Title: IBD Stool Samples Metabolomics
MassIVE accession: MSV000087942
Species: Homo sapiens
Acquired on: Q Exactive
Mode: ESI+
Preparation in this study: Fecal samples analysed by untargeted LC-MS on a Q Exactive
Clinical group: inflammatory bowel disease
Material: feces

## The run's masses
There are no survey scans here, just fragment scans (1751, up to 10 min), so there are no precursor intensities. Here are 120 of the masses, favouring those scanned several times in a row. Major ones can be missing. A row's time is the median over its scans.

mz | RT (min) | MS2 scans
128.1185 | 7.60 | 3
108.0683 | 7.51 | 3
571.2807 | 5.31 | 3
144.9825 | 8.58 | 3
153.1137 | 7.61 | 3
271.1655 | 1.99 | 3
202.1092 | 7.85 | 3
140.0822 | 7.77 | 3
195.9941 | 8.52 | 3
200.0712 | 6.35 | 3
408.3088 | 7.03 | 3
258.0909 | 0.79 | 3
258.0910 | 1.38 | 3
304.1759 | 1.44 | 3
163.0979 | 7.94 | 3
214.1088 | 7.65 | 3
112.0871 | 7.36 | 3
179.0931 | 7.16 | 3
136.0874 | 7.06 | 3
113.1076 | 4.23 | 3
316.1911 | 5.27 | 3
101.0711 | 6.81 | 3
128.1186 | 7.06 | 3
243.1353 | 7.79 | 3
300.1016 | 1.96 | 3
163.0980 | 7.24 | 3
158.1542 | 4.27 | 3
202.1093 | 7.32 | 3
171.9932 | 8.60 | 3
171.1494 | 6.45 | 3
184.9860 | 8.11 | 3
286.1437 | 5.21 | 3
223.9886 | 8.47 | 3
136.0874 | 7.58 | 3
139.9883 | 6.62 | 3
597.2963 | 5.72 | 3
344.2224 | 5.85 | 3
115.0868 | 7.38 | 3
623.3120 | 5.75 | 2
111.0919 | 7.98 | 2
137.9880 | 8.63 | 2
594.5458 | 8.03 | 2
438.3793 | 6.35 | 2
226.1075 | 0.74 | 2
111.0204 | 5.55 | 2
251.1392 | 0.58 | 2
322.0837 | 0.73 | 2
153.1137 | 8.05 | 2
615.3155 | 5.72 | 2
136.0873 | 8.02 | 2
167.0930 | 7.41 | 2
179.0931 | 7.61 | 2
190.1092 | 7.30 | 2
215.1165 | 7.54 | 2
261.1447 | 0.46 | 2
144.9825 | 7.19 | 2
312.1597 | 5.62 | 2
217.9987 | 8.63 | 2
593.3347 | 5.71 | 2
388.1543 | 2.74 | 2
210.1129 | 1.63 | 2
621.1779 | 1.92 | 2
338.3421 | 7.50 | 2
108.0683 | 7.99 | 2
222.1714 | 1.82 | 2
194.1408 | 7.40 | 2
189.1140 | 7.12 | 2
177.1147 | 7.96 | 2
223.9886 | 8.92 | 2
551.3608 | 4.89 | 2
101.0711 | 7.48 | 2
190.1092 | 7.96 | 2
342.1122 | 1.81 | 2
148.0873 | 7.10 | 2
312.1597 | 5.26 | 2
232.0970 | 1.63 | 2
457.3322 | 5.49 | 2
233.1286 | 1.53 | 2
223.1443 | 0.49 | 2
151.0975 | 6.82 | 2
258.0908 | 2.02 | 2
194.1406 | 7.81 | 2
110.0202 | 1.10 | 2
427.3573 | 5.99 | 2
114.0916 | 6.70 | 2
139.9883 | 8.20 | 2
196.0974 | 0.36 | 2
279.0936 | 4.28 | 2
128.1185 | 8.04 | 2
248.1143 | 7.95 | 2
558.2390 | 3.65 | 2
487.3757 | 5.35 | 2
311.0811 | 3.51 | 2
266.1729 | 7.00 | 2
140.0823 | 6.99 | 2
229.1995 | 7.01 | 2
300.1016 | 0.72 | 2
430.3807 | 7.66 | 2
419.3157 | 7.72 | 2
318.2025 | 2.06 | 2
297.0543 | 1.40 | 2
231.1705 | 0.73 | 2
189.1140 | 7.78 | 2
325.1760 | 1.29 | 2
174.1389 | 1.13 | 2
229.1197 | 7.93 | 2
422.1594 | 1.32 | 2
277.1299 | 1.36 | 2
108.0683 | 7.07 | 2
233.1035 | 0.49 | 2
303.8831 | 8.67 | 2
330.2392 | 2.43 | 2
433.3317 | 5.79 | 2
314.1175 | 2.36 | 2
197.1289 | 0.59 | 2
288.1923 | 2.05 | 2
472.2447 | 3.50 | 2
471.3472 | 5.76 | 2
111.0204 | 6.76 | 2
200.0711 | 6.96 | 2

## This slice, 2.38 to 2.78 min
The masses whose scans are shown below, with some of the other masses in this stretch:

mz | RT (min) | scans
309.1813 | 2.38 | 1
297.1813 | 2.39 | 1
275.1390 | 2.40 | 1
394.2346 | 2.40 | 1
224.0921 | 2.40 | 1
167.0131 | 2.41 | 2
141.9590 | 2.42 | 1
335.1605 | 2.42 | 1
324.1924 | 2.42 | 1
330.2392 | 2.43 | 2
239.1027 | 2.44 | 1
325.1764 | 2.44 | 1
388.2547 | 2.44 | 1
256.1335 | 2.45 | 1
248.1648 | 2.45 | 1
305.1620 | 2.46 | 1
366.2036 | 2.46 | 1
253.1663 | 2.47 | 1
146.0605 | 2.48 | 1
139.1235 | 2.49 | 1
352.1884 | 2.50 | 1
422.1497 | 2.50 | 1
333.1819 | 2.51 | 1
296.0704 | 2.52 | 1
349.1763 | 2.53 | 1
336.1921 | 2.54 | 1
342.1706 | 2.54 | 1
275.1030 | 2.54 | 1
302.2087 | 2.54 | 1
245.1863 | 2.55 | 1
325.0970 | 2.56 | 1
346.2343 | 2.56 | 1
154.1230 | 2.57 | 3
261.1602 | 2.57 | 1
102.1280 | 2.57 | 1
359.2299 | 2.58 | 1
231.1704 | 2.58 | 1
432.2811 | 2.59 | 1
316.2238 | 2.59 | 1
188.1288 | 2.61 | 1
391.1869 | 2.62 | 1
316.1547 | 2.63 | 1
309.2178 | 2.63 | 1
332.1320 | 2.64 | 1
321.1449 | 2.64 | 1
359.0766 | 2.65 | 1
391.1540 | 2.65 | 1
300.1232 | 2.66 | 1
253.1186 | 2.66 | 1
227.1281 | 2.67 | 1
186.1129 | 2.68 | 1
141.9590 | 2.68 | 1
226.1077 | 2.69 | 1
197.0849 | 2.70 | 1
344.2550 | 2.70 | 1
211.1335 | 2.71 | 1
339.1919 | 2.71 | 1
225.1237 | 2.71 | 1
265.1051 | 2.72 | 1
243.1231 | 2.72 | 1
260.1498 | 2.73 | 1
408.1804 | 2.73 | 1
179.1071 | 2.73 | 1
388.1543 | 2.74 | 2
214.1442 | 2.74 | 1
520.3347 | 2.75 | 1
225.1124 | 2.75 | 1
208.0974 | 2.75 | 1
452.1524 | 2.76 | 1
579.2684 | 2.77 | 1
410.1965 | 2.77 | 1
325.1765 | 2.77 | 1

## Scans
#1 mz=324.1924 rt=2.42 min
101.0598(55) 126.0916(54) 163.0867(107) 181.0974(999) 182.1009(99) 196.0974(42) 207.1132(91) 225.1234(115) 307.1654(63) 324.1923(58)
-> Ion formula probably C16H26N3O4+. This ion alone may not settle the call.
Peak formulas, by exact mass: 101.0598 = C5H9O2+ | 126.0916 = C7H12NO+ | 163.0867 = C9H11N2O+ | 181.0974 = C9H13N2O2+ | 196.0974 = C10H14NO3+ | 207.1132 = C11H15N2O2+ | 225.1234 = C11H17N2O3+ (C5H9NO lost) | 307.1654 = C16H23N2O4+ (NH3 lost) | 324.1923 = C16H26N3O4+ (precursor)

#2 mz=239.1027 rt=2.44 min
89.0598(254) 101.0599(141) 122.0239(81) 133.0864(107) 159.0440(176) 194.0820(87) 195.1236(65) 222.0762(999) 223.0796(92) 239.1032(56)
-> The ion is C11H15N2O4+.
Peak formulas, by exact mass: 89.0598 = C4H9O2+ | 101.0599 = C5H9O2+ | 122.0239 = C6H4NO2+ | 159.0440 = C10H7O2+ | 194.0820 = C10H12NO3+ (CH3NO lost) | 222.0762 = C11H12NO4+ (NH3 lost) | 239.1032 = C11H15N2O4+ (precursor)

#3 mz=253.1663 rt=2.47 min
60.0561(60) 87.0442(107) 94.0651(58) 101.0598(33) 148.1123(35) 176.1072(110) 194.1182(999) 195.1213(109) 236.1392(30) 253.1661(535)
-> Ion formula probably C12H21N4O2+.
Peak formulas, by exact mass: 87.0442 = C4H7O2+ | 94.0651 = C6H8N+ | 176.1072 = C11H14NO+ (CH7N3O lost) | 194.1182 = C11H16NO2+ (CH5N3 lost) | 253.1661 = C12H21N4O2+ (precursor)

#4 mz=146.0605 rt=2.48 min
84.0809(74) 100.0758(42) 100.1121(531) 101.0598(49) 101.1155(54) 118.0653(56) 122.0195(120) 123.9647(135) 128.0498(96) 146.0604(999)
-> The ion is C9H8NO+. This scan alone may not settle the call.

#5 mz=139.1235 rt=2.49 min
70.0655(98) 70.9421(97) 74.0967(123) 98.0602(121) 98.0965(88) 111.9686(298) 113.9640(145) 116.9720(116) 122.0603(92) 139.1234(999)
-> Ion formula probably C8H15N2+. This spectrum alone may not be enough to confirm it.

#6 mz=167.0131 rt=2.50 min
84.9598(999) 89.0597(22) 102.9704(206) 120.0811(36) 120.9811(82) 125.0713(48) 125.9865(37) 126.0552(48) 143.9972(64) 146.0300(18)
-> Reads as inorganic or metal-containing ion.

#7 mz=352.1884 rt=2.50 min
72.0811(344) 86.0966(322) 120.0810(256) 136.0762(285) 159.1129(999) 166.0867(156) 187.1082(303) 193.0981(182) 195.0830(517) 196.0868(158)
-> Tentatively Val-Ser-Phe, CC(C)C(N)C(=O)NC(CO)C(=O)NC(Cc1ccccc1)C(=O)O or a related isomer (C17H25N3O5, [M+H]+).
Peak formulas, by exact mass: 72.0811 = C4H10N+ | 86.0966 = C5H12N+ | 120.0810 = C8H10N+ | 136.0762 = C8H10NO+ | 159.1129 = C7H15N2O2+ | 166.0867 = C9H12NO2+ | 187.1082 = C8H15N2O3+ | 193.0981 = C10H13N2O2+

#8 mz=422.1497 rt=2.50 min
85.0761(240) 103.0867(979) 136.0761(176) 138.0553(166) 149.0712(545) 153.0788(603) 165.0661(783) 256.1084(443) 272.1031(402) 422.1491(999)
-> Candidate ion formulas, none certain: C18H24N5O5S+, score 0.50. Top candidate: [M+H]+ of C18H23N5O5S. Under C18H24N5O5S+: peaks explained: 165.0661 C8H9N2O2+, 149.0712 C8H9N2O+, 138.0553 C7H8NO2+, 136.0761 C8H10NO+, 103.0867 C4H11N2O+, 85.0761 C4H9N2+. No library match.

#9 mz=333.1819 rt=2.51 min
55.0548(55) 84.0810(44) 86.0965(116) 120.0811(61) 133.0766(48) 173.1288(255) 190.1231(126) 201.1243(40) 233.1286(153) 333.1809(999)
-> Candidate ion formulas, none certain: C18H25N2O4+, score 0.67. Top candidate: [M+H]+ of C18H24N2O4. Under C18H25N2O4+: peaks explained: 233.1286 C13H17N2O2+, 201.1243 C9H17N2O3+, 190.1231 C12H16NO+, 173.1288 C8H17N2O2+, 133.0766 C8H9N2+, 120.0811 C8H10N+, 86.0965 C5H12N+, 84.0810 C5H10N+, 55.0548 C4H7+. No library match.

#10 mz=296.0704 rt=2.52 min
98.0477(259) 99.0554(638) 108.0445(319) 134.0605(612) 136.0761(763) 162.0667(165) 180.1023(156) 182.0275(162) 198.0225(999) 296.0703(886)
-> Tentatively Acetyl-sulfamethoxazole, CC(=O)Nc1ccc(S(=O)(=O)Nc2cc(C)on2)cc1 (C12H13N3O4S, [M+H]+). Likely class: Benzene and substituted derivatives.
Structure candidates for C12H13N3O4S [M+H]+, most likely first: 0.62 Acetyl-sulfamethoxazole, CC(=O)Nc1ccc(S(=O)(=O)Nc2cc(C)on2)cc1 | 0.03 CC(=O)Nc1ccc(S(=O)(=O)Nc2ncc(C)o2)cc1 (in silico) | 0.35 none of these
Peak formulas, by exact mass: 99.0554 = C4H7N2O+ | 108.0445 = C6H6NO+ | 134.0605 = C8H8NO+ | 136.0761 = C8H10NO+ | 162.0667 = C8H8N3O+ | 180.1023 = C10H14NO2+ | 182.0275 = C8H8NO2S+ | 198.0225 = C8H8NO3S+ (C4H6N2O lost) | 296.0703 = C12H14N3O4S+ (precursor)

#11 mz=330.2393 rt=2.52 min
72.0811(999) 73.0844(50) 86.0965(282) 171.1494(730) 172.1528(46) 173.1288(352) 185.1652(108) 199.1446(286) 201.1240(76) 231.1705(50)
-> Likely formula C16H31N3O4 ([M+H]+, ion C16H32N3O4+).
Structure candidates for C16H31N3O4 [M+H]+, most likely first: 0.29 Val-Val-Leu, CC(C)CC(NC(=O)C(NC(=O)C(N)C(C)C)C(C)C)C(=O)O | 0.18 Val-Val-Ile, CCC(C)C(NC(=O)C(NC(=O)C(N)C(C)C)C(C)C)C(=O)O | 0.53 none of these
Peak formulas, by exact mass: 72.0811 = C4H10N+ | 86.0965 = C5H12N+ | 171.1494 = C9H19N2O+ | 173.1288 = C8H17N2O2+ | 185.1652 = C10H21N2O+ | 199.1446 = C10H19N2O2+ | 201.1240 = C9H17N2O3+ | 231.1705 = C11H23N2O3+ (C5H9NO lost)

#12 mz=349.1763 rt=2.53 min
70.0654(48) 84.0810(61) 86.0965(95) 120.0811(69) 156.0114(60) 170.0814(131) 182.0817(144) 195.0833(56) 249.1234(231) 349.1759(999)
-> Ion formula probably C18H25N2O5+.
Peak formulas, by exact mass: 70.0654 = C4H8N+ | 84.0810 = C5H10N+ | 86.0965 = C5H12N+ | 120.0811 = C8H10N+ | 170.0814 = C8H12NO3+ | 182.0817 = C9H12NO3+ | 249.1234 = C13H17N2O3+ | 349.1759 = C18H25N2O5+ (precursor)

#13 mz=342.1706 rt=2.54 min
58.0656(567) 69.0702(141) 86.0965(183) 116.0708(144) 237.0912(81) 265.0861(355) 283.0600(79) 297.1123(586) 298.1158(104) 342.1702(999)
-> The ion is C20H24NO4+.
Peak formulas, by exact mass: 58.0656 = C3H8N+ | 69.0702 = C5H9+ | 86.0965 = C5H12N+ | 116.0708 = C5H10NO2+ | 237.0912 = C16H13O2+ | 265.0861 = C17H13O3+ | 297.1123 = C18H17O4+ (C2H7N lost) | 342.1702 = C20H24NO4+ (precursor)

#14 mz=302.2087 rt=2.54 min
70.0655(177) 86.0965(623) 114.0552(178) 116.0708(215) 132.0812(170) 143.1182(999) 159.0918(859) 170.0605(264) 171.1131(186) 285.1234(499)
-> Likely formula C14H27N3O4 ([M+H]+, ion C14H28N3O4+).
Peak formulas, by exact mass: 70.0655 = C4H8N+ | 86.0965 = C5H12N+ | 114.0552 = C5H8NO2+ | 116.0708 = C5H10NO2+ | 132.0812 = C9H10N+ | 143.1182 = C7H15N2O+ | 159.0918 = C10H11N2+ | 171.1131 = C8H15N2O2+

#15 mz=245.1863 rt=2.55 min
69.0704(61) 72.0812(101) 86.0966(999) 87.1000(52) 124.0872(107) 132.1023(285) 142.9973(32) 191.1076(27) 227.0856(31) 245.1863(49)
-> Likely formula C12H24N2O3 ([M+H]+, ion C12H25N2O3+). Likely class: Carboxylic acids and derivatives.
Structure candidates for C12H24N2O3 [M+H]+, most likely first: 0.06 Isoleucylisoleucine, CCC(C)C(N)C(=O)NC(C(=O)O)C(C)CC | 0.05 Leucylleucine, CC(C)CC(N)C(=O)NC(CC(C)C)C(=O)O | 0.05 H-Leu-Ile-OH, CCC(C)C(NC(=O)C(N)CC(C)C)C(=O)O | 0.04 H-Ile-Leu-OH, CCC(C)C(N)C(=O)NC(CC(C)C)C(=O)O | 0.80 none of these
Peak formulas, by exact mass: 69.0704 = C5H9+ | 72.0812 = C4H10N+ | 86.0966 = C5H12N+ | 132.1023 = C6H14NO2+ | 245.1863 = C12H25N2O3+ (precursor)

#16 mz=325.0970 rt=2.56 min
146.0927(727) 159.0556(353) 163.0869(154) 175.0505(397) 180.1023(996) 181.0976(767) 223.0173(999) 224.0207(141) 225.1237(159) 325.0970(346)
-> Ion formula probably C13H17N4O4S+.
Structure candidates for C13H16N4O4S [M+H]+, most likely first: 0.14 O=[N+]([O-])c1ccc(C2NS(=O)(=O)N=C3CCCCCN32)cc1 | 0.86 none of these
Peak formulas, by exact mass: 146.0927 = C5H12N3O2+ | 159.0556 = C9H7N2O+ | 163.0869 = C9H11N2O+ | 175.0505 = C9H7N2O2+ | 180.1023 = C10H14NO2+ | 181.0976 = C9H13N2O2+ | 223.0173 = C9H7N2O3S+ | 225.1237 = C11H17N2O3+ (C2N2OS lost) | 325.0970 = C13H17N4O4S+ (precursor)

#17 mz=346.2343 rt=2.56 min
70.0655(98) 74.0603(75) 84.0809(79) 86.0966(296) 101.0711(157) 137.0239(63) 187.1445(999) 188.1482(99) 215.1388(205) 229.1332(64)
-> Likely formula C16H31N3O5 ([M+H]+, ion C16H32N3O5+). Likely class: Polypeptides.
Structure candidates for C16H31N3O5 [M+H]+, most likely first: 0.18 Thr-Ile-Ile, CCC(C)C(NC(=O)C(NC(=O)C(N)C(C)O)C(C)CC)C(=O)O | 0.05 Thr-Leu-Ile, CCC(C)C(NC(=O)C(CC(C)C)NC(=O)C(N)C(C)O)C(=O)O | 0.04 Thr-Ile-Leu, CCC(C)C(NC(=O)C(N)C(C)O)C(=O)NC(CC(C)C)C(=O)O | 0.73 none of these
Peak formulas, by exact mass: 70.0655 = C4H8N+ | 74.0603 = C3H8NO+ | 84.0809 = C5H10N+ | 86.0966 = C5H12N+ | 101.0711 = C4H9N2O+ | 137.0239 = C7H5O3+ | 187.1445 = C9H19N2O2+ | 215.1388 = C10H19N2O3+ | 229.1332 = C14H17N2O+

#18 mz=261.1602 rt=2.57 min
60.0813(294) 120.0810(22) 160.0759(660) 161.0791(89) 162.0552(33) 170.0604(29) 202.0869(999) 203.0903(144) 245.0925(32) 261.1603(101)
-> [M]+ of C15H21N2O2, probably COC(=O)C(Cc1c[nH]c2ccccc12)[N+](C)(C)C. Likely class: Carboxylic acids and derivatives.
Structure candidates for C15H21N2O2 [M]+, most likely first: 0.72 COC(=O)C(Cc1c[nH]c2ccccc12)[N+](C)(C)C | 0.28 none of these
Peak formulas, by exact mass: 60.0813 = C3H10N+ protonated trimethylamine | 160.0759 = C10H10NO+ | 202.0869 = C12H12NO2+ (*C(Cc1c[nH]c2ccccc12)C(=O)OC) | 261.1603 = C15H21N2O2+ (precursor)

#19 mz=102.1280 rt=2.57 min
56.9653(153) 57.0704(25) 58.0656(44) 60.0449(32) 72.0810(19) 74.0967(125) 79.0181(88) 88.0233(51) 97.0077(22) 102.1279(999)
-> Ion formula probably C6H16N+.

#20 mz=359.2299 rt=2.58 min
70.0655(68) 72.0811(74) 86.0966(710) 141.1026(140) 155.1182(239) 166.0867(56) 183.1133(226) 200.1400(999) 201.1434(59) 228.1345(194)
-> Tentatively Asn-Leu-Ile, CCC(C)C(NC(=O)C(CC(C)C)NC(=O)C(N)CC(N)=O)C(=O)O or a related isomer (C16H30N4O5, [M+H]+).
Peak formulas, by exact mass: 70.0655 = C4H8N+ | 72.0811 = C4H10N+ | 86.0966 = C5H12N+ | 141.1026 = C7H13N2O+ | 155.1182 = C8H15N2O+ | 166.0867 = C9H12NO2+ | 183.1133 = C9H15N2O2+ | 200.1400 = C9H18N3O2+ | 228.1345 = C10H18N3O3+

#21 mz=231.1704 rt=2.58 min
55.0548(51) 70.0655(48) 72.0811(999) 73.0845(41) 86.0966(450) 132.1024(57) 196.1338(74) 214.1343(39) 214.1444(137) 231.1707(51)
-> Likely formula C11H22N2O3 ([M+H]+, ion C11H23N2O3+).
Structure candidates for C11H22N2O3 [M+H]+, most likely first: 0.17 Valylleucine, CC(C)CC(NC(=O)C(N)C(C)C)C(=O)O | 0.11 ValylIsoleucine, CCC(C)C(NC(=O)C(N)C(C)C)C(=O)O | 0.72 none of these
Peak formulas, by exact mass: 55.0548 = C4H7+ | 70.0655 = C4H8N+ | 72.0811 = C4H10N+ | 86.0966 = C5H12N+ | 132.1024 = C6H14NO2+ (C5H9NO lost) | 196.1338 = C11H18NO2+ (H2O + NH3 lost) | 214.1444 = C11H20NO3+ (NH3 lost) | 231.1707 = C11H23N2O3+ (precursor)

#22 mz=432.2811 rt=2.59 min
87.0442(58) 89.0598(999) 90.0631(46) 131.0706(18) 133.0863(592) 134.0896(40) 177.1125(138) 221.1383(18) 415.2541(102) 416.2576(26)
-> [M+NH4]+ of C18H38O10, probably Nonaethylene glycol, OCCOCCOCCOCCOCCOCCOCCOCCOCCO. Likely class: Organooxygen compounds.
Structure candidates for C18H38O10 [M+NH4]+, most likely first: 0.88 Nonaethylene glycol, OCCOCCOCCOCCOCCOCCOCCOCCOCCO | 0.12 none of these
Peak formulas, by exact mass: 87.0442 = C4H7O2+ | 89.0598 = C4H9O2+ (*CCOCCO) | 133.0863 = C6H13O3+ (*CCOCCOCCO) | 177.1125 = C8H17O4+ (*CCOCCOCCOCCO) | 415.2541 = C18H39O10+ (NH3 lost)

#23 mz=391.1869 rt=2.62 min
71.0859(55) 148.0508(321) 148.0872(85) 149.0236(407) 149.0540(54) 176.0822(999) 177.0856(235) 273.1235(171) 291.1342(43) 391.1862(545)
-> Ion formula probably C20H27N2O6+. This ion alone may not settle the call.

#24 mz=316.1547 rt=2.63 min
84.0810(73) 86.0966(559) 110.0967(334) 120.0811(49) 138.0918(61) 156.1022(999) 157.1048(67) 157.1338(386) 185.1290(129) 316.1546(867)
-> Likely formula C18H21NO4 ([M+H]+, ion C18H22NO4+). This scan alone may not settle the call.
Peak formulas, by exact mass: 84.0810 = C5H10N+ | 86.0966 = C5H12N+ | 110.0967 = C7H12N+ | 120.0811 = C8H10N+ | 138.0918 = C8H12NO+ | 156.1022 = C8H14NO2+ | 316.1546 = C18H22NO4+ (precursor)

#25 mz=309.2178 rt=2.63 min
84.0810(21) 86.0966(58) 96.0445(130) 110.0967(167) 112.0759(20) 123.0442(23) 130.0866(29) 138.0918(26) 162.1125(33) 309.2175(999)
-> The ion is C17H29N2O3+.
Peak formulas, by exact mass: 84.0810 = C5H10N+ | 86.0966 = C5H12N+ | 96.0445 = C5H6NO+ | 110.0967 = C7H12N+ | 112.0759 = C6H10NO+ | 123.0442 = C7H7O2+ | 130.0866 = C6H12NO2+ | 138.0918 = C8H12NO+ | 162.1125 = C7H16NO3+ | 309.2175 = C17H29N2O3+ (precursor)

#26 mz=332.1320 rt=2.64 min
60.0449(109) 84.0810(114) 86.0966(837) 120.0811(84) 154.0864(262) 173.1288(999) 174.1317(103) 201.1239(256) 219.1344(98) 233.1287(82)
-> Fragments with one fitting formula: 173.1288 C8H17N2O2+, 154.0864 C8H12NO2+, 120.0811 C8H10N+, 86.0966 C5H12N+, 84.0810 C5H10N+, 60.0449 C2H6NO+. Commonly read as 86.0966 (leucine or isoleucine immonium), though other structures fit. Formula: undetermined. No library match.

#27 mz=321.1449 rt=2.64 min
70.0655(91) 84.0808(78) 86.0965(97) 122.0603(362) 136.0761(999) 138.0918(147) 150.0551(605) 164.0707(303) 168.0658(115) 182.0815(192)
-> Ion formula probably C16H21N2O5+. This ion alone may not settle the call.
Peak formulas, by exact mass: 70.0655 = C4H8N+ | 84.0808 = C5H10N+ | 86.0965 = C5H12N+ | 122.0603 = C7H8NO+ | 136.0761 = C8H10NO+ | 138.0918 = C8H12NO+ | 150.0551 = C8H8NO2+ | 164.0707 = C9H10NO2+ | 168.0658 = C8H10NO3+ | 182.0815 = C9H12NO3+

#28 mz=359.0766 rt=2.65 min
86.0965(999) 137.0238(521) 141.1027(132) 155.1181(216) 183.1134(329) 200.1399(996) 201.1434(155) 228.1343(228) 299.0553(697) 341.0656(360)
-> Mass differences fit H2O to 341.0656, C2H4O2 to 299.0553. Fragments with one fitting formula: 155.1181 C8H15N2O+, 141.1027 C7H13N2O+, 86.0965 C5H12N+. Commonly read as 86.0965 (leucine or isoleucine immonium), though other structures fit. Formula: undetermined. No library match.

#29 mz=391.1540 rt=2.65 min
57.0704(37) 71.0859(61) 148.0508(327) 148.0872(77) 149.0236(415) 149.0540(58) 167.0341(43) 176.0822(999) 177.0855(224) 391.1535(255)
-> Fragments with one fitting formula: 148.0872 C8H10N3+, 71.0859 C5H11+. Formula: undetermined. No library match.

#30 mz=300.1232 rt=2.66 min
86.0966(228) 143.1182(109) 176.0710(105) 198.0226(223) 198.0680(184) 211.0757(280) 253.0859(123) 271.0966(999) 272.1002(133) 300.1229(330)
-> Ion formula probably C17H18NO4+.
Peak formulas, by exact mass: 86.0966 = C5H12N+ | 176.0710 = C10H10NO2+ | 198.0680 = C13H10O2+• | 211.0757 = C14H11O2+ (C3H7NO2 lost) | 253.0859 = C16H13O3+ (CH5NO lost) | 271.0966 = C16H15O4+ (CH3N lost) | 300.1229 = C17H18NO4+ (precursor)

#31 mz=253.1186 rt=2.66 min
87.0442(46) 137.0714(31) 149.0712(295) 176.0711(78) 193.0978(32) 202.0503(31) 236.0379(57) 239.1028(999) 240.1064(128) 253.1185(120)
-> Likely formula C12H16N2O4 ([M+H]+, ion C12H17N2O4+).
Peak formulas, by exact mass: 87.0442 = C4H7O2+ | 149.0712 = C8H9N2O+ | 176.0711 = C10H10NO2+ (C2H7NO2 lost) | 239.1028 = C11H15N2O4+ (CH2 lost) | 253.1185 = C12H17N2O4+ (precursor)

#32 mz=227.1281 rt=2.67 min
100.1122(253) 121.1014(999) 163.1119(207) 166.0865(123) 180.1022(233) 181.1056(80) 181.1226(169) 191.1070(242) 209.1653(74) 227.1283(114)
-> Likely formula C12H18O4 ([M+H]+, ion C12H19O4+).
Structure candidates for C12H18O4 [M+H]+, most likely first: 0.12 O=C(O)CC1CCC2C(CC(=O)O)CCC12 | 0.06 2-[3-(carboxymethyl)-2-bicyclo[2.2.2]octanyl]acetic acid, O=C(O)CC1C2CCC(CC2)C1CC(=O)O | 0.82 none of these
Peak formulas, by exact mass: 121.1014 = C9H13+ | 163.1119 = C11H15O+ (CH2O2 + H2O lost) | 181.1226 = C11H17O2+ (CH2O2 lost) | 191.1070 = C12H15O2+ (2 H2O lost) | 227.1283 = C12H19O4+ (precursor)

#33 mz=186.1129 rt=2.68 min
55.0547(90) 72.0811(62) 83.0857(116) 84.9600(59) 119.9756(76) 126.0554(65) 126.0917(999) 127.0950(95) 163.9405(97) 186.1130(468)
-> Likely formula C9H15NO3 ([M+H]+, ion C9H16NO3+).
Peak formulas, by exact mass: 55.0547 = C4H7+ | 72.0811 = C4H10N+ | 83.0857 = C6H11+ | 126.0554 = C6H8NO2+ (C3H8O lost) | 126.0917 = C7H12NO+ (C2H4O2 lost) | 186.1130 = C9H16NO3+ (precursor)

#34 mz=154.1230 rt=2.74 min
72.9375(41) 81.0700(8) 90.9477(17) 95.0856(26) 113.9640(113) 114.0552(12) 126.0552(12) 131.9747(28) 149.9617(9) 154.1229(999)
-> Reads as inorganic or metal-containing ion.

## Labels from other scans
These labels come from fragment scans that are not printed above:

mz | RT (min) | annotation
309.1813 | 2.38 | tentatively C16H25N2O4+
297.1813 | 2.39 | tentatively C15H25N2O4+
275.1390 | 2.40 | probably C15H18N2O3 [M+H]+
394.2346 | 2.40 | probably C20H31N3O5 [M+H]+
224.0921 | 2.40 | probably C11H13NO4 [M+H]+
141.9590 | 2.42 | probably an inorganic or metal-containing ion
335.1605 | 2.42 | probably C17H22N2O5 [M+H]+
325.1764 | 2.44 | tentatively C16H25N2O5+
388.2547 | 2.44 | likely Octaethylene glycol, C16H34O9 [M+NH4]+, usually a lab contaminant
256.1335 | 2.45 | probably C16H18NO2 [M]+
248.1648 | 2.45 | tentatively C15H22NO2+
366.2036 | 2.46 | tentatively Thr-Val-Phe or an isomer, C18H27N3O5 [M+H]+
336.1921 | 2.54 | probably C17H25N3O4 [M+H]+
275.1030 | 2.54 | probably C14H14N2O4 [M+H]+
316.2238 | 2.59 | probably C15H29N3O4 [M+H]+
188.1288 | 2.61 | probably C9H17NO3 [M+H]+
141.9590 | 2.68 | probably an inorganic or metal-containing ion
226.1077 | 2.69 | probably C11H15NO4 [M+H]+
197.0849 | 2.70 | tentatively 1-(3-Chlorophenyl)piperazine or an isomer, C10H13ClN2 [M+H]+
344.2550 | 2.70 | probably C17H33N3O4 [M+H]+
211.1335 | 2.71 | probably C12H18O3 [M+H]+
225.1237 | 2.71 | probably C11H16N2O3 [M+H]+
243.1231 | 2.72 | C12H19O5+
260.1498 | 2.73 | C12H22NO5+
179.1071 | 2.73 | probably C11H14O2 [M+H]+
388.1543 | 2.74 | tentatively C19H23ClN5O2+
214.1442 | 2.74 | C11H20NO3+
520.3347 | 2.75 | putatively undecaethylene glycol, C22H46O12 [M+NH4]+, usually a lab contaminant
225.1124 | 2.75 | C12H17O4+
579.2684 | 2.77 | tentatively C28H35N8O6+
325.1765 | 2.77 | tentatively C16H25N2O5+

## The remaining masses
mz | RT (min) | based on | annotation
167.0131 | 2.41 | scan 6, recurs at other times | probably an inorganic or metal-containing ion (perhaps background, or a peak's tail)
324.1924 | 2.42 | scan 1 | tentatively C16H26N3O4+
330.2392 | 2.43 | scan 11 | probably C16H31N3O4 [M+H]+
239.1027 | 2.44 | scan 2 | C11H15N2O4+
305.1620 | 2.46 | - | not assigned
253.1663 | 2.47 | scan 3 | tentatively C12H21N4O2+
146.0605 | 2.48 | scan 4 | probably C9H8NO+
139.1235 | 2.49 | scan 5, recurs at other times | tentatively C8H15N2+ (perhaps background, or a peak's tail)
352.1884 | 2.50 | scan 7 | tentatively Val-Ser-Phe or an isomer, C17H25N3O5 [M+H]+
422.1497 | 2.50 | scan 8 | not assigned
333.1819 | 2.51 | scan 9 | not assigned
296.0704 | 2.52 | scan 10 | tentatively Acetyl-sulfamethoxazole, C12H13N3O4S [M+H]+
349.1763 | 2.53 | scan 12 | tentatively C18H25N2O5+
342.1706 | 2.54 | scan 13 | C20H24NO4+
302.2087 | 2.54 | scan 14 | probably C14H27N3O4 [M+H]+
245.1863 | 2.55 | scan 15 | probably C12H24N2O3 [M+H]+
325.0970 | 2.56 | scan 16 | tentatively C13H17N4O4S+
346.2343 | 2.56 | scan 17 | probably C16H31N3O5 [M+H]+
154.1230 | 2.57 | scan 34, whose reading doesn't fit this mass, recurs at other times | not assigned (perhaps background, or a peak's tail)
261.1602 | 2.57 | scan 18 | likely COC(=O)C(Cc1c[nH]c2ccccc12)[N+](C)(C)C, C15H21N2O2 [M]+
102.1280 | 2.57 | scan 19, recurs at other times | tentatively C6H16N+ (perhaps background, or a peak's tail)
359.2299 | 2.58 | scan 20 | tentatively Asn-Leu-Ile or an isomer, C16H30N4O5 [M+H]+
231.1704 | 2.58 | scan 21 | probably C11H22N2O3 [M+H]+
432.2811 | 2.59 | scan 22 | likely Nonaethylene glycol, C18H38O10 [M+NH4]+, usually a lab contaminant
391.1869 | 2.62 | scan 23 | tentatively C20H27N2O6+
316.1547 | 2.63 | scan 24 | probably C18H21NO4 [M+H]+
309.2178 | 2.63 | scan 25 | C17H29N2O3+
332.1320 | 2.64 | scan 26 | not assigned
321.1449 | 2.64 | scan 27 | tentatively C16H21N2O5+
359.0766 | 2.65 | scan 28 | not assigned
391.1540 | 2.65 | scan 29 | not assigned
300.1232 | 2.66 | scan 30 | tentatively C17H18NO4+
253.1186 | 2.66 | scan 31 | probably C12H16N2O4 [M+H]+
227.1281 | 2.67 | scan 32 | probably C12H18O4 [M+H]+
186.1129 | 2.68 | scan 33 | probably C9H15NO3 [M+H]+
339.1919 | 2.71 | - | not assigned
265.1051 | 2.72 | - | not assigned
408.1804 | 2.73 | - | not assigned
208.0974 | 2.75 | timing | probably [M+H-NH3]+ of the molecule that gives 225.1237 (C11H16N2O3)
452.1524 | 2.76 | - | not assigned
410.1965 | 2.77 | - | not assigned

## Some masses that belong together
- At 2.71 min, 2 masses probably come from one molecule, C11H16N2O3: 225.1237 [M+H]+ and 208.0974 [M+H-NH3]+.